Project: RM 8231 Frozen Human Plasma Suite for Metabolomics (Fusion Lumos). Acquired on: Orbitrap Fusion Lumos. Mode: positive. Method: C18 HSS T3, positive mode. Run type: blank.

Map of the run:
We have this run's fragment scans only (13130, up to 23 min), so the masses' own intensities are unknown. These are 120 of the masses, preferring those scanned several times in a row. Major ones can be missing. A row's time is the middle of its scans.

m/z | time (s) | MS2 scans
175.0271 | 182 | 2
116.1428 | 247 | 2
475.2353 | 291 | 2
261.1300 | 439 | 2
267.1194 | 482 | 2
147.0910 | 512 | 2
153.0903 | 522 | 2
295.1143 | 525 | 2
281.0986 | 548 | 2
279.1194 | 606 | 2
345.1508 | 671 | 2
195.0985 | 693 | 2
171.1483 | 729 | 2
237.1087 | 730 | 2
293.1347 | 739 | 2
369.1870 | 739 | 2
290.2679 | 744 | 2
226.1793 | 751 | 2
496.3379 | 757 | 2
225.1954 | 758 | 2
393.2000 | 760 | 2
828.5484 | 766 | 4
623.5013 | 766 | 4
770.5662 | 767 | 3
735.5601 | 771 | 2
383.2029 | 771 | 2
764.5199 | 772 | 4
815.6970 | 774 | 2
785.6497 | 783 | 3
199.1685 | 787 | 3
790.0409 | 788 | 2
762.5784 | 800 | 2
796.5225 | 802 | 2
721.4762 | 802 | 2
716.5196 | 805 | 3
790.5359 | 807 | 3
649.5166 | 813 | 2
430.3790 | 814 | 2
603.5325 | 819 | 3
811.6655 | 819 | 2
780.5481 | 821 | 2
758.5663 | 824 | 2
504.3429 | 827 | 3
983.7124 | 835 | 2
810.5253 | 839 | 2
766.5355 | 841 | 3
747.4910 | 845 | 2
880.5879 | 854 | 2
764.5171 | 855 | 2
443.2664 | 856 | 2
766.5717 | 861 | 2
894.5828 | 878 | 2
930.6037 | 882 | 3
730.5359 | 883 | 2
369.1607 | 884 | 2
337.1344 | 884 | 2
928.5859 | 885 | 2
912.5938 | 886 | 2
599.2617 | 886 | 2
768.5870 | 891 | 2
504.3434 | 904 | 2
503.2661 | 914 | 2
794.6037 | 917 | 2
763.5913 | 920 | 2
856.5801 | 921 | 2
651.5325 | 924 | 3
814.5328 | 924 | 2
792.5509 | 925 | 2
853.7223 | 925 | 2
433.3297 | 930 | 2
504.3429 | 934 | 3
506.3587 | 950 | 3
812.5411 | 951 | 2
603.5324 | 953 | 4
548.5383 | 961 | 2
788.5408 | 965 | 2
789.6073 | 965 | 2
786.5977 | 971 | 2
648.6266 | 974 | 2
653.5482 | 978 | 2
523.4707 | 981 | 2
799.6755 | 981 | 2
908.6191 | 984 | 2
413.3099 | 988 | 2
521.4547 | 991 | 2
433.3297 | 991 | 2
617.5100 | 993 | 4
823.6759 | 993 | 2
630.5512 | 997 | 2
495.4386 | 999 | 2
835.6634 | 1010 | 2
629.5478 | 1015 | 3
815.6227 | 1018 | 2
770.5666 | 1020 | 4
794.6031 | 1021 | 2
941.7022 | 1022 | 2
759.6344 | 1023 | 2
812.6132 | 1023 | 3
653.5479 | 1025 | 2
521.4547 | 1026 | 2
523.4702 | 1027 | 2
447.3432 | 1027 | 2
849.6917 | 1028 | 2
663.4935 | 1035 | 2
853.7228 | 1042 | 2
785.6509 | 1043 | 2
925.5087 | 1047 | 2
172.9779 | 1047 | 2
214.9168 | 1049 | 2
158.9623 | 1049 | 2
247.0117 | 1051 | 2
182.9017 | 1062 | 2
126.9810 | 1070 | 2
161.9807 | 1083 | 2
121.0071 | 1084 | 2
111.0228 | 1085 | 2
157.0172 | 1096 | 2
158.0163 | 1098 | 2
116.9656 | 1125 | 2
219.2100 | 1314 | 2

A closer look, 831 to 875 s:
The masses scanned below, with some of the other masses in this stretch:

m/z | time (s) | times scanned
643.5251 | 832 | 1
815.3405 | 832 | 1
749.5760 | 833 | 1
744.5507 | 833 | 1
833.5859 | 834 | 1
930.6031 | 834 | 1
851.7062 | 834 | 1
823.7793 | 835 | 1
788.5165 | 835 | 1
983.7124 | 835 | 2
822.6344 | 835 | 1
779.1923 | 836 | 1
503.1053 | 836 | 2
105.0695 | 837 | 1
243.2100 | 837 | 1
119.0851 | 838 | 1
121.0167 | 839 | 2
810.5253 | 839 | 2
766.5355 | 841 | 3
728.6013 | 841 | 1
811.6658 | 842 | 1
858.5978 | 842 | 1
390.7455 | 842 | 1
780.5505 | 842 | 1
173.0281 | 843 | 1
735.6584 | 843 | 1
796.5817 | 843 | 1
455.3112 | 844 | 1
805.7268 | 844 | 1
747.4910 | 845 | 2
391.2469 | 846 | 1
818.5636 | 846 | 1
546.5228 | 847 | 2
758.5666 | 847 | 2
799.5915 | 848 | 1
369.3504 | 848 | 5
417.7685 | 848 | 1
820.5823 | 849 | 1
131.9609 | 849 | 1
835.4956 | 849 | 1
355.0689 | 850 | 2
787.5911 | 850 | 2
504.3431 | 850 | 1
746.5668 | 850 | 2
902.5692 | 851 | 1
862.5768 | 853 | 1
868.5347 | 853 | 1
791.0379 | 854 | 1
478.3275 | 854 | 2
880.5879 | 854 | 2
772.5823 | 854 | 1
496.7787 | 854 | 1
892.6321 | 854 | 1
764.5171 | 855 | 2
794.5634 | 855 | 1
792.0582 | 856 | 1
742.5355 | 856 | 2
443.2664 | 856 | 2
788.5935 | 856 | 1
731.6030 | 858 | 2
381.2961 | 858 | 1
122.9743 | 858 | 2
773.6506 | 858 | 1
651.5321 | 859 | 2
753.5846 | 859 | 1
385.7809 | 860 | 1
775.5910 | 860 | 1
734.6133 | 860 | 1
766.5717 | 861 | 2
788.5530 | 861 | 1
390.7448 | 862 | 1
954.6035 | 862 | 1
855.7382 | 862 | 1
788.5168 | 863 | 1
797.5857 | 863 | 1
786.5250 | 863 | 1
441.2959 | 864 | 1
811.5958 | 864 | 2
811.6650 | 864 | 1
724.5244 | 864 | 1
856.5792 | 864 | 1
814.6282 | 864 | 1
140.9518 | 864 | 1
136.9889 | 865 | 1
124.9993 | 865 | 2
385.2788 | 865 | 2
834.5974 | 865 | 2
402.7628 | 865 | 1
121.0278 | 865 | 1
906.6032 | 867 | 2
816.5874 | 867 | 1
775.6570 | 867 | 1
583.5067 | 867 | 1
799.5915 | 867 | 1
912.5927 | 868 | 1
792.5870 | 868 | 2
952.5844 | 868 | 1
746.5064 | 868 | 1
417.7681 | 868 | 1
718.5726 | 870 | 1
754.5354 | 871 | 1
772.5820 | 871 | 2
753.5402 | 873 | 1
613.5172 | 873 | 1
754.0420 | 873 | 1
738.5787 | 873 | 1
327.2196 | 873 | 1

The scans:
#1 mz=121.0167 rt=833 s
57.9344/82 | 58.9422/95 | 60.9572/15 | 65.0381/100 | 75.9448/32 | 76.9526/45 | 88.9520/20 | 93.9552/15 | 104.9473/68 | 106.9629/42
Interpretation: Reads as inorganic or metal-containing ion.

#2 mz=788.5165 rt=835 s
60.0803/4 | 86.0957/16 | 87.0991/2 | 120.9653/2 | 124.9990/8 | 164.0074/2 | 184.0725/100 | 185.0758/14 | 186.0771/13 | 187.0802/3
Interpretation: Ion formula probably C43H76NNaO8P+. A better scan would help confirm this.
Assigned peaks: 86.0957: C5H12N+

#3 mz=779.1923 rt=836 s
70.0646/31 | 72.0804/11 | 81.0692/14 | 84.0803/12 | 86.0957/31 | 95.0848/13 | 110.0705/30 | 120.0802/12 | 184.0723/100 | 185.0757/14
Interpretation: Fragments with one fitting formula: 120.0802 C8H10N+, 110.0705 C5H8N3+, 95.0848 C7H11+, 86.0957 C5H12N+, 84.0803 C5H10N+, 81.0692 C6H9+, 72.0804 C4H10N+, 70.0646 C4H8N+. Often a marker: 110.0705 (histidine immonium), 70.0646 (proline immonium); isomers are possible.

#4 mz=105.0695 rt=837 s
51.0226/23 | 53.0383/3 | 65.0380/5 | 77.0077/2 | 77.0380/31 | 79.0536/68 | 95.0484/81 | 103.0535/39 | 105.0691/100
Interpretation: Ion formula C8H9+; adduct and structure open.
Assigned peaks: 105.0691: C8H9+ (precursor); 79.0536: C6H7+; 77.0380: C6H5+; 65.0380: C5H5+; 51.0226: C4H3+

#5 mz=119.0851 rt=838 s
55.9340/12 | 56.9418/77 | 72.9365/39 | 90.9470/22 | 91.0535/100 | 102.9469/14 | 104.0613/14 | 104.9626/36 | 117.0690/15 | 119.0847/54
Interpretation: Ion formula probably C9H11+. Much of the strong signal is not assigned to this ion.

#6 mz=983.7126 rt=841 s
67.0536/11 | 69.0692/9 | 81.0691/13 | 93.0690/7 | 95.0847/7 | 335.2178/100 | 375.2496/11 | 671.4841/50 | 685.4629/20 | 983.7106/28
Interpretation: Fragments with one fitting formula: 95.0847 C7H11+, 93.0690 C7H9+, 81.0691 C6H9+, 69.0692 C5H9+, 67.0536 C5H7+.

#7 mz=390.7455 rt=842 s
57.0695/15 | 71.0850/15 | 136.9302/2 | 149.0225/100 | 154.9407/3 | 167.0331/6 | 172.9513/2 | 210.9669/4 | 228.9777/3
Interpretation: Fragments with one fitting formula: 71.0850 C5H11+, 57.0695 C4H9+.

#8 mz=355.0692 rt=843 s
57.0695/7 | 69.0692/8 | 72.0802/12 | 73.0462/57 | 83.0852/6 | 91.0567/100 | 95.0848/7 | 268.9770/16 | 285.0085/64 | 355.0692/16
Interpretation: Reads as siloxane background ion.

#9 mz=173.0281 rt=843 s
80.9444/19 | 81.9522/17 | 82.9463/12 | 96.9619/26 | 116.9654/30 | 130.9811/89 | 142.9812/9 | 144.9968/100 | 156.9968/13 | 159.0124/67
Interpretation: Reads as inorganic or metal-containing ion. A better scan would help confirm this.

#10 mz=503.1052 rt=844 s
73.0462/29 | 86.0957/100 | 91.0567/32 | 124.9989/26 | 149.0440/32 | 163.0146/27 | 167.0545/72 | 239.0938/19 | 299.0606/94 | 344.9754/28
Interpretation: Reads as metal adduct ion.

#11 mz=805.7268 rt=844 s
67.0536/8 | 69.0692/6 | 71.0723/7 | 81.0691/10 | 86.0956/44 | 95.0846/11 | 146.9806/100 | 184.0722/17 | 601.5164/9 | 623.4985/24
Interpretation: Fragments with one fitting formula: 95.0846 C7H11+, 86.0956 C5H12N+, 81.0691 C6H9+, 69.0692 C5H9+, 67.0536 C5H7+.

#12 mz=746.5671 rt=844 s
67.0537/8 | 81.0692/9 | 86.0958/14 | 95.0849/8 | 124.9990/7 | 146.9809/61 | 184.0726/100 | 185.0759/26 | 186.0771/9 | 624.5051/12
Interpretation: Likely the lipid PC 33:1 (C41H80NO8P, [M+H]+).
Assigned peaks: 624.5051: C37H71NO4P+; 184.0726: C5H15NO4P+; 124.9990: C2H6O4P+; 95.0849: C7H11+; 86.0958: C5H12N+; 81.0692: C6H9+; 67.0537: C5H7+

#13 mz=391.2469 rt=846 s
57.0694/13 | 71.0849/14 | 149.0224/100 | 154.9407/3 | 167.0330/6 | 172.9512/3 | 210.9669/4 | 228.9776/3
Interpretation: Candidate ion formulas, none certain: C23H35O5+, score 0.68. The first would be C23H34O5 as [M+H]+. If C23H35O5+: assigned ions: 167.0330 C8H7O4+, 149.0224 C8H5O3+, 71.0849 C5H11+, 57.0694 C4H9+.

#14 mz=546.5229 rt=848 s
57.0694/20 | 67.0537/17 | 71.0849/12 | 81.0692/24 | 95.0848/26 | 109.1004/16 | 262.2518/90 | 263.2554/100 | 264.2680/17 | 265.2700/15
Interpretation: Ion formula C36H68NO2+; adduct and structure open.
Assigned peaks: 262.2518: C18H32N+; 109.1004: C8H13+; 95.0848: C7H11+; 81.0692: C6H9+; 71.0849: C5H11+; 67.0537: C5H7+; 57.0694: C4H9+

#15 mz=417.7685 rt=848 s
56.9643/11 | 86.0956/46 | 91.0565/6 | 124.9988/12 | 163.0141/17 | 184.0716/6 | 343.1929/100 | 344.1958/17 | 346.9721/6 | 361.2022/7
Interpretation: Fragments with one fitting formula: 86.0956 C5H12N+.

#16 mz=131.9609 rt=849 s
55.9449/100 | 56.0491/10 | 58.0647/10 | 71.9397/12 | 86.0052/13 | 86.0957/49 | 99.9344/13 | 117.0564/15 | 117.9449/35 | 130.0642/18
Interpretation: Reads as inorganic or metal-containing ion. A better scan would help confirm this.

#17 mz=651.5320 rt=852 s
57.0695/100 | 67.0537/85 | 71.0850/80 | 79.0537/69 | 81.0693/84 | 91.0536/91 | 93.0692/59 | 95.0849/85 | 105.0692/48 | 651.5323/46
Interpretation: Ion formula probably C43H71O4+.
Assigned peaks: 651.5323: C43H71O4+ (precursor); 105.0692: C8H9+; 95.0849: C7H11+; 93.0692: C7H9+; 91.0536: C7H7+; 81.0693: C6H9+; 79.0537: C6H7+; 71.0850: C5H11+; 67.0537: C5H7+; 57.0695: C4H9+

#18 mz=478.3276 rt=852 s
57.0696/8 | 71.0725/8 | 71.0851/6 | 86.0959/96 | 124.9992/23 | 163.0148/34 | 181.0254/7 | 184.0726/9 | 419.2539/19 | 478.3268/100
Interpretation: Tentatively the lipid LPC 16:0 (C24H50NO7P, [M+H-H2O]+).
Assigned peaks: 478.3268: C24H49NO6P+ (precursor); 419.2539: C21H40O6P+; 184.0726: C5H15NO4P+; 181.0254: C5H10O5P+; 163.0148: C5H8O4P+; 124.9992: C2H6O4P+; 86.0959: C5H12N+; 71.0851: C5H11+; 57.0696: C4H9+

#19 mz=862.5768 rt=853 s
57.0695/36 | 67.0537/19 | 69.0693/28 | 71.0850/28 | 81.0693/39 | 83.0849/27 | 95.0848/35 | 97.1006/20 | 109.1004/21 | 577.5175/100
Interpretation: Ion formula C45H85NO12P+; adduct and structure open. This ion alone may not settle the call.
Assigned peaks: 109.1004: C8H13+; 97.1006: C7H13+; 95.0848: C7H11+; 83.0849: C6H11+; 81.0693: C6H9+; 71.0850: C5H11+; 69.0693: C5H9+; 67.0537: C5H7+; 57.0695: C4H9+

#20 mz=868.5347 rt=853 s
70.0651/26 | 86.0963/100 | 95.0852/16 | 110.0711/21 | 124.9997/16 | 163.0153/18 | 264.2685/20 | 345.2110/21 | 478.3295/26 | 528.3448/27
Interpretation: Fragments with one fitting formula: 95.0852 C7H11+, 86.0963 C5H12N+, 70.0651 C4H8N+. Often a marker: 70.0651 (proline immonium); isomers are possible.

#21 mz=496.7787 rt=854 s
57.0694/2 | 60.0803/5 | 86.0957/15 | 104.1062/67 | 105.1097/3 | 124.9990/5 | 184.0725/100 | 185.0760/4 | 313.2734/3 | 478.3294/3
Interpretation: Fragments with one fitting formula: 104.1062 C5H14NO+, 86.0957 C5H12N+. Often a marker: 104.1062 (choline); isomers are possible.

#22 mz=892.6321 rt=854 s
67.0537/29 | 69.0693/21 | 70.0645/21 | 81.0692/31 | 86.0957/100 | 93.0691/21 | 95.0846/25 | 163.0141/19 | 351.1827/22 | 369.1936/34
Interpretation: Fragments with one fitting formula: 95.0846 C7H11+, 93.0691 C7H9+, 86.0957 C5H12N+, 81.0692 C6H9+, 70.0645 C4H8N+, 69.0693 C5H9+, 67.0537 C5H7+. Often a marker: 70.0645 (proline immonium); isomers are possible.

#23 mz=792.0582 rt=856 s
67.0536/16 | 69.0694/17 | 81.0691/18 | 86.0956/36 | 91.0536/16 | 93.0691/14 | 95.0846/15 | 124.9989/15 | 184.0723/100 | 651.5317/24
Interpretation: Fragments with one fitting formula: 95.0846 C7H11+, 93.0691 C7H9+, 91.0536 C7H7+, 86.0956 C5H12N+, 81.0691 C6H9+, 69.0694 C5H9+, 67.0536 C5H7+. Often a marker: 91.0536 (benzyl or tropylium); isomers are possible.

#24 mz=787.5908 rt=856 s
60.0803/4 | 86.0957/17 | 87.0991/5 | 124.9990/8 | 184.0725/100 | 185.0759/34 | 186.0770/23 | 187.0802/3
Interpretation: Ion formula probably C41H85N2NaO8P+. This ion alone may not settle the call.
Assigned peaks: 86.0957: C5H12N+; 60.0803: C3H10N+

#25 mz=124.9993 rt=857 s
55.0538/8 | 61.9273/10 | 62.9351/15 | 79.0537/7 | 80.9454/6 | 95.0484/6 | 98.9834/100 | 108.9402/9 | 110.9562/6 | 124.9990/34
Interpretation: No confident match or formula.

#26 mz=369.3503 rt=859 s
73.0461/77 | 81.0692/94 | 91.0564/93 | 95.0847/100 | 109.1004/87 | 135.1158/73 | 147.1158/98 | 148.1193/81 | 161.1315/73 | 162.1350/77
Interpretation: Ion formula C27H45+; adduct and structure open. A better scan would help confirm this.
Assigned peaks: 161.1315: C12H17+; 147.1158: C11H15+; 135.1158: C10H15+; 109.1004: C8H13+; 95.0847: C7H11+; 81.0692: C6H9+

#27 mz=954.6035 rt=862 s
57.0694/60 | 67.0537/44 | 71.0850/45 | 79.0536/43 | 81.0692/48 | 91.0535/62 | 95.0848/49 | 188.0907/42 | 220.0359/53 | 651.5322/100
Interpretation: [M+H]+ of C51H88NO13P; a weak lead is CCC=CCC=CCC=CCC=CCC=CCC=CCCC(=O)OC(COC(=O)CCCCCCCCCCCCCCCCC)COP(=O)(O)OCCNCC1(O)OCC(O)C(O)C1O or something close to it.
Assigned peaks: 651.5322: C43H71O4+; 220.0359: C7H11NO5P+; 188.0907: C8H14NO4+; 95.0848: C7H11+; 91.0535: C7H7+; 81.0692: C6H9+; 79.0536: C6H7+; 71.0850: C5H11+; 67.0537: C5H7+; 57.0694: C4H9+
Chance of each structure for C51H88NO13P [M+H]+: CCC=CCC=CCC=CCC=CCC=CCC=CCCC(=O)OC(COC(=O)CCCCCCCCCCCCCCCCC)COP(=O)(O)OCCNCC1(O)OCC(O)C(O)C1O, p=0.26; none of these, p=0.74

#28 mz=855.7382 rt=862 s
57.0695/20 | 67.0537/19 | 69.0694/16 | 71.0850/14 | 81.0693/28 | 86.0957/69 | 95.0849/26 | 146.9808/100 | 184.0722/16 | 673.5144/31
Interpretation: Fragments with one fitting formula: 95.0849 C7H11+, 86.0957 C5H12N+, 81.0693 C6H9+, 71.0850 C5H11+, 69.0694 C5H9+, 67.0537 C5H7+, 57.0695 C4H9+.

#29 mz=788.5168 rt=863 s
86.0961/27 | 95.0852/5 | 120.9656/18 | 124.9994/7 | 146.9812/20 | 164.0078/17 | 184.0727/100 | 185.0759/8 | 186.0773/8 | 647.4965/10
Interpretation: Ion formula probably C43H76NNaO8P+. Class: Glycerophospholipids.
Assigned peaks: 164.0078: C2H8NNaO4P+; 146.9812: C2H5NaO4P+; 95.0852: C7H11+; 86.0961: C5H12N+

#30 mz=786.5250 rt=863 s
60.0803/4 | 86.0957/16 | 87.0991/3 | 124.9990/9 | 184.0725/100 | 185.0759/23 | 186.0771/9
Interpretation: Likely the lipid PC 34:4;O2 (C42H76NO10P, [M+H]+).
Assigned peaks: 184.0725: C5H15NO4P+; 124.9990: C2H6O4P+; 86.0957: C5H12N+

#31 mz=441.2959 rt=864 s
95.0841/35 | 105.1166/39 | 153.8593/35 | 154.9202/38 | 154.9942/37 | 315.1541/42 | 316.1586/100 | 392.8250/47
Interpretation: Ion formula probably C26H42NaO4+. Much of the strong signal is not assigned to this ion.

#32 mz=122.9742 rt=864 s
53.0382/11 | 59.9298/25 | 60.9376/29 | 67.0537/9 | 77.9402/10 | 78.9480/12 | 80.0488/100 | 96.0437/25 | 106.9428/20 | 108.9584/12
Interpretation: Not annotated.

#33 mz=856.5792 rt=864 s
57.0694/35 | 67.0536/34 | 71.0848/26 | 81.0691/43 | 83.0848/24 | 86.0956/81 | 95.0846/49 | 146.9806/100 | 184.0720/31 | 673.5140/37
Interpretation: Likely the lipid PC 40:6 (C48H84NO8P, [M+Na]+).
Assigned peaks: 146.9806: C2H5NaO4P+; 95.0846: C7H11+; 86.0956: C5H12N+; 83.0848: C6H11+; 81.0691: C6H9+; 71.0848: C5H11+; 67.0536: C5H7+; 57.0694: C4H9+

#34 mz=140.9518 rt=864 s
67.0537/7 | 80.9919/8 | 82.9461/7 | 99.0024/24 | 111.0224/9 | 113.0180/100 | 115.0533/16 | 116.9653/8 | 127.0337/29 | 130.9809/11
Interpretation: Unknown.

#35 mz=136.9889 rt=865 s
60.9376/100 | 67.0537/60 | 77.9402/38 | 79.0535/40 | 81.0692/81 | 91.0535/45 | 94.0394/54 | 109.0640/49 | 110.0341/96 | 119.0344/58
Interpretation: Unassigned.

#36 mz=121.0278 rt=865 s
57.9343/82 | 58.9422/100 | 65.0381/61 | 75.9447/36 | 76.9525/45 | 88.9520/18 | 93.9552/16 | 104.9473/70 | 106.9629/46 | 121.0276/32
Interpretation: Ion formula probably C7H5O2+. Much of the strong signal is not assigned to this ion.

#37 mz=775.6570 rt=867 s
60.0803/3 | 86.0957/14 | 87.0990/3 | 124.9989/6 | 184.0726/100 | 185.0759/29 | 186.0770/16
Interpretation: Tentatively the lipid SM 39:1;O2 (C44H89N2O6P, [M+H]+). The selected precursor is its M+2 isotope peak.

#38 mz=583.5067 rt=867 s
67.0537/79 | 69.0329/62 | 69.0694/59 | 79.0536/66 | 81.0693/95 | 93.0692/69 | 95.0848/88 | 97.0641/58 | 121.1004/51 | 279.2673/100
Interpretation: Ion formula probably C39H67O3+.
Assigned peaks: 279.2673: C19H35O+; 121.1004: C9H13+; 97.0641: C6H9O+; 95.0848: C7H11+; 93.0692: C7H9+; 81.0693: C6H9+; 79.0536: C6H7+; 69.0694: C5H9+; 69.0329: C4H5O+; 67.0537: C5H7+

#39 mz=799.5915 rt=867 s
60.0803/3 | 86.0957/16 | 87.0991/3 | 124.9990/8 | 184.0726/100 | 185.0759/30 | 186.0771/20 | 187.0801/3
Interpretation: Ion formula probably C42H85N2NaO8P+. This ion alone may not settle the call.
Assigned peaks: 86.0957: C5H12N+

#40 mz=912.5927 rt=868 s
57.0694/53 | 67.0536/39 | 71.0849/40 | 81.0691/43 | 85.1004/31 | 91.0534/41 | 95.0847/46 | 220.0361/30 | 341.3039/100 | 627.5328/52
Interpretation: Ion formula probably C49H87NO12P+.
Assigned peaks: 220.0361: C7H11NO5P+; 95.0847: C7H11+; 91.0534: C7H7+; 85.1004: C6H13+; 81.0691: C6H9+; 71.0849: C5H11+; 67.0536: C5H7+; 57.0694: C4H9+
Chance of each structure for C49H88NO13P [M+H-H2O]+: CCCCCC=CCC=CCC=CCC=CCCCC(=O)OC(COC(=O)CCCCCCCCCCCCCCCCC)COP(=O)(O)OCCNCC1(O)OCC(O)C(O)C1O, p=0.29; none of these, p=0.71

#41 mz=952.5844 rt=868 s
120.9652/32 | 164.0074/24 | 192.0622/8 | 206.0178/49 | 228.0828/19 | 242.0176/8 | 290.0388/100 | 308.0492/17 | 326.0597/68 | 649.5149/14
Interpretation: [M+Na]+ of C49H88NO13P; a weak lead is CCCCCC=CCC=CCC=CCC=CCCCC(=O)OC(COC(=O)CCCCCCCCCCCCCCCCC)COP(=O)(O)OCCNCC1(O)OCC(O)C(O)C1O or something close to it. Class: Glycerophospholipids.
Assigned peaks: 649.5149: C43H69O4+; 326.0597: C8H18NNaO9P+; 308.0492: C8H16NNaO8P+; 290.0388: C8H14NNaO7P+; 242.0176: C7H10NNaO5P+; 228.0828: C8H15NNaO5+; 206.0178: C4H10NNaO5P+; 192.0622: C8H11NNaO3+; 164.0074: C2H8NNaO4P+
Chance of each structure for C49H88NO13P [M+Na]+: CCCCCC=CCC=CCC=CCC=CCCCC(=O)OC(COC(=O)CCCCCCCCCCCCCCCCC)COP(=O)(O)OCCNCC1(O)OCC(O)C(O)C1O, p=0.36; CCCCCC=CCC=CCC=CCC=CCCCCCC(=O)OC(COC(=O)CCCCCCCCCCCCCCC)COP(=O)(O)OCCNCC1(O)OCC(O)C(O)C1O, p=0.03; none of these, p=0.61

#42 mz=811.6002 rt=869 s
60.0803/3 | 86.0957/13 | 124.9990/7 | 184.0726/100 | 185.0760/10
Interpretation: Likely the lipid PC 38:4 (C46H84NO8P, [M+H]+). The selected precursor is its M+1 isotope peak.

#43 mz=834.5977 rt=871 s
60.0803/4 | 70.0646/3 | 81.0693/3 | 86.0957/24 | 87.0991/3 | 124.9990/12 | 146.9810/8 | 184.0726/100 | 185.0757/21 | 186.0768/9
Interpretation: [M+H]+ of PC 40:6, C48H84NO8P.
Assigned peaks: 184.0726: C5H15NO4P+; 124.9990: C2H6O4P+; 86.0957: C5H12N+

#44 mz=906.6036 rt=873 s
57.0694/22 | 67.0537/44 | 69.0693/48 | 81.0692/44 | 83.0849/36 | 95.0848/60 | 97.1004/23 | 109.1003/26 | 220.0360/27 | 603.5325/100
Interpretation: [M+H]+ of C47H88NO13P; a weak lead is CCCCCC=CCC=CCCCCCCCC(=O)OC(COC(=O)CCCCCCCCCCCCCCCCC)COP(=O)(O)OCCNCC1(O)OCC(O)C(O)C1O or something close to it. Class: Glycerophospholipids.
Assigned peaks: 603.5325: C39H71O4+; 220.0360: C7H11NO5P+; 109.1003: C8H13+; 97.1004: C7H13+; 95.0848: C7H11+; 83.0849: C6H11+; 81.0692: C6H9+; 69.0693: C5H9+; 67.0537: C5H7+; 57.0694: C4H9+

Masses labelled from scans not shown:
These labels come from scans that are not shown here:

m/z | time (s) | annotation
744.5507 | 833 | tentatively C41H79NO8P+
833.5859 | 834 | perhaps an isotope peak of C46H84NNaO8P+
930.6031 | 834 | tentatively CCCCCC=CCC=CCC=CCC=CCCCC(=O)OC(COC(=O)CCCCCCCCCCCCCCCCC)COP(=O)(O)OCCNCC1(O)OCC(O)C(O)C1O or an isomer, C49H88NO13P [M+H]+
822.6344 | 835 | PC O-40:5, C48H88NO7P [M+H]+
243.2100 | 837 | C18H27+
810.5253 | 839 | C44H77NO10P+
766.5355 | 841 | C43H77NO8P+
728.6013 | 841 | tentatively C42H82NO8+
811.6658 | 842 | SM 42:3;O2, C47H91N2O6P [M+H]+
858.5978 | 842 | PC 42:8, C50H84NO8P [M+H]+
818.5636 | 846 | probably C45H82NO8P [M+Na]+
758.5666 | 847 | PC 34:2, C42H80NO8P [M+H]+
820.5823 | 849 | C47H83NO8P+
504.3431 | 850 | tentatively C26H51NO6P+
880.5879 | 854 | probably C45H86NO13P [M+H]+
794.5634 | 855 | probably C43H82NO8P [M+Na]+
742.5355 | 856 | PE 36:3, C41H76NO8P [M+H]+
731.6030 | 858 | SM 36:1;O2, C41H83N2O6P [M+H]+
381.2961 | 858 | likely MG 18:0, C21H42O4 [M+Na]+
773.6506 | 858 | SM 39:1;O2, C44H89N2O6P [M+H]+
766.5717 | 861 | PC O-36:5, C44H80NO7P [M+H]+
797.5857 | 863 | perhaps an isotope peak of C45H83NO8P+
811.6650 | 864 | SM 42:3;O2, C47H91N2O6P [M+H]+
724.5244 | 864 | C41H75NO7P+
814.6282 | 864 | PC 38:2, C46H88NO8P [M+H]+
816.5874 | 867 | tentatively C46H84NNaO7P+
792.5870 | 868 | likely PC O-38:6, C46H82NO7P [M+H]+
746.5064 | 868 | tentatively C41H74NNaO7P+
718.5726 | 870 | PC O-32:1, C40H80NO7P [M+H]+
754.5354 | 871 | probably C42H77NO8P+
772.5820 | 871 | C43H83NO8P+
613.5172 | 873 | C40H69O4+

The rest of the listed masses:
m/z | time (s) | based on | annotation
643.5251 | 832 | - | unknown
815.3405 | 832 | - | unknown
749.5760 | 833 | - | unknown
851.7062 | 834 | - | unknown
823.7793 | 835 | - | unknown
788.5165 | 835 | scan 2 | tentatively C43H76NNaO8P+
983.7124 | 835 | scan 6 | unknown
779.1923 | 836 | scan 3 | unknown
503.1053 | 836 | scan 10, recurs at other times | probably a metal adduct ion (perhaps background, or a peak's tail)
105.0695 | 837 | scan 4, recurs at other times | C8H9+ (perhaps background, or a peak's tail)
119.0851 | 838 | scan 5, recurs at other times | tentatively C9H11+ (the spectrum may be mixed) (perhaps background, or a peak's tail)
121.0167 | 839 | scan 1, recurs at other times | probably an inorganic or metal-containing ion (perhaps background, or a peak's tail)
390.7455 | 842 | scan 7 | unknown
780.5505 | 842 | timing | probably [M+Na]+ of the molecule that gives 758.5666 (PC 34:2)
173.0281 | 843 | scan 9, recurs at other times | probably an inorganic or metal-containing ion (perhaps background, or a peak's tail)
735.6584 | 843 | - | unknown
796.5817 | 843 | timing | probably [M+H]+ of the molecule that gives 818.5636 (C45H82NO8P)
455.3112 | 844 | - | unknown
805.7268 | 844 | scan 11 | unknown
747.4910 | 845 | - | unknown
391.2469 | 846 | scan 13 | unknown
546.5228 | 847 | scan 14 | C36H68NO2+
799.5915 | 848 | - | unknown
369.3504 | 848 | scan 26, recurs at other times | probably C27H45+ (perhaps background, or a peak's tail)
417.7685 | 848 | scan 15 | unknown
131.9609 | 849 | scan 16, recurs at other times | probably an inorganic or metal-containing ion (perhaps background, or a peak's tail)
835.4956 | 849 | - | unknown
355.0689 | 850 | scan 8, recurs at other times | probably a siloxane background ion (perhaps background, or a peak's tail)
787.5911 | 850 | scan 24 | tentatively C41H85N2NaO8P+
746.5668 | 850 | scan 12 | likely PC 33:1, C41H80NO8P [M+H]+
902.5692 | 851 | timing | probably [M+Na]+ of the molecule that gives 880.5879 (C45H86NO13P)
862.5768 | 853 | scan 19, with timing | probably [M+H-H2O]+ of the molecule that gives 880.5879 (C45H86NO13P)
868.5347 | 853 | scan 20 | unknown
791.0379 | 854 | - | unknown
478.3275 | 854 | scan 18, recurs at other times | tentatively LPC 16:0, C24H50NO7P [M+H-H2O]+ (perhaps background, or a peak's tail)
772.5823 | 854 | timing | probably [M+H]+ of the molecule that gives 794.5634 (C43H82NO8P)
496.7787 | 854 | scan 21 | unknown
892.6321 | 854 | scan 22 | unknown
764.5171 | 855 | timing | probably [M+Na]+ of the molecule that gives 742.5355 (PE 36:3)
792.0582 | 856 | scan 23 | unknown
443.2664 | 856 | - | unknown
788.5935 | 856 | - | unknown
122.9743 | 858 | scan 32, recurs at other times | unknown (perhaps background, or a peak's tail)
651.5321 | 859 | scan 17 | tentatively C43H71O4+
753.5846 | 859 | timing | probably [M+Na]+ of the molecule that gives 731.6030 (SM 36:1;O2)
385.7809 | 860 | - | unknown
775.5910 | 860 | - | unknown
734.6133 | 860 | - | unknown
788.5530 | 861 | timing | probably [M+Na]+ of the molecule that gives 766.5717 (PC O-36:5)
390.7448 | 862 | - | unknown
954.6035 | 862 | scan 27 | tentatively CCC=CCC=CCC=CCC=CCC=CCC=CCCC(=O)OC(COC(=O)CCCCCCCCCCCCCCCCC)COP(=O)(O)OCCNCC1(O)OCC(O)C(O)C1O or an isomer, C51H88NO13P [M+H]+
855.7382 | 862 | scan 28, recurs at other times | unknown (perhaps background, or a peak's tail)
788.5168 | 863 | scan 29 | tentatively C43H76NNaO8P+
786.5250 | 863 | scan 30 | likely PC 34:4;O2, C42H76NO10P [M+H]+
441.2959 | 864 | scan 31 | tentatively C26H42NaO4+ (the spectrum may be mixed)
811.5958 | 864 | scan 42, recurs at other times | perhaps an isotope peak of C46H85NO8P+ (perhaps background, or a peak's tail)
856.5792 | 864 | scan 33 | likely PC 40:6, C48H84NO8P [M+Na]+
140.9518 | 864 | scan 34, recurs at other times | unknown (perhaps background, or a peak's tail)
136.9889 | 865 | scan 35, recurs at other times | unknown (perhaps background, or a peak's tail)
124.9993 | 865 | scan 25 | unknown
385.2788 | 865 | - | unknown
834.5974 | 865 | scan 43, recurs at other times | PC 40:6, C48H84NO8P [M+H]+ (perhaps background, or a peak's tail)
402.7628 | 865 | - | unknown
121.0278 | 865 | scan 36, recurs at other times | tentatively C7H5O2+ (the spectrum may be mixed) (perhaps background, or a peak's tail)
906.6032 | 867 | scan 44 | tentatively CCCCCC=CCC=CCCCCCCCC(=O)OC(COC(=O)CCCCCCCCCCCCCCCCC)COP(=O)(O)OCCNCC1(O)OCC(O)C(O)C1O or an isomer, C47H88NO13P [M+H]+
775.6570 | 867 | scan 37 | perhaps an isotope peak of C44H90N2O6P+
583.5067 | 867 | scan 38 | tentatively C39H67O3+
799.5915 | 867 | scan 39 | tentatively C42H85N2NaO8P+
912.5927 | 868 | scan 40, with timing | probably [M+H-H2O]+ of the molecule that gives 952.5844 (C49H88NO13P)
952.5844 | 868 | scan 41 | tentatively CCCCCC=CCC=CCC=CCC=CCCCC(=O)OC(COC(=O)CCCCCCCCCCCCCCCCC)COP(=O)(O)OCCNCC1(O)OCC(O)C(O)C1O or an isomer, C49H88NO13P [M+Na]+
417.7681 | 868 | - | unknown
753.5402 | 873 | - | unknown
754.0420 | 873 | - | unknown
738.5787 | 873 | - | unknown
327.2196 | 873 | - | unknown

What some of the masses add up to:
- At 846 s, 2 masses probably come from one molecule, C45H82NO8P: 818.5636 [M+Na]+ and 796.5817 [M+H]+.
- At 847 s, 2 masses probably come from one molecule, PC 34:2 (C42H80NO8P): 758.5666 [M+H]+ and 780.5505 [M+Na]+.
- At 854 s, 3 masses probably come from one molecule, C45H86NO13P: 880.5879 [M+H]+, 902.5692 [M+Na]+ and 862.5768 [M+H-H2O]+.
- At 855 s, 2 masses probably come from one molecule, C43H82NO8P: 794.5634 [M+Na]+ and 772.5823 [M+H]+.
- At 856 s, 2 masses probably come from one molecule, PE 36:3 (C41H76NO8P): 742.5355 [M+H]+ and 764.5171 [M+Na]+.
- At 858 s, 2 masses probably come from one molecule, SM 36:1;O2 (C41H83N2O6P): 731.6030 [M+H]+ and 753.5846 [M+Na]+.
- At 861 s, 2 masses probably come from one molecule, PC O-36:5 (C44H80NO7P): 766.5717 [M+H]+ and 788.5530 [M+Na]+.
- At 868 s, 2 masses probably come from one molecule, tentatively CCCCCC=CCC=CCC=CCC=CCCCC(=O)OC(COC(=O)CCCCCCCCCCCCCCCCC)COP(=O)(O)OCCNCC1(O)OCC(O)C(O)C1O or an isomer (C49H88NO13P): 952.5844 [M+Na]+ and 912.5927 [M+H-H2O]+.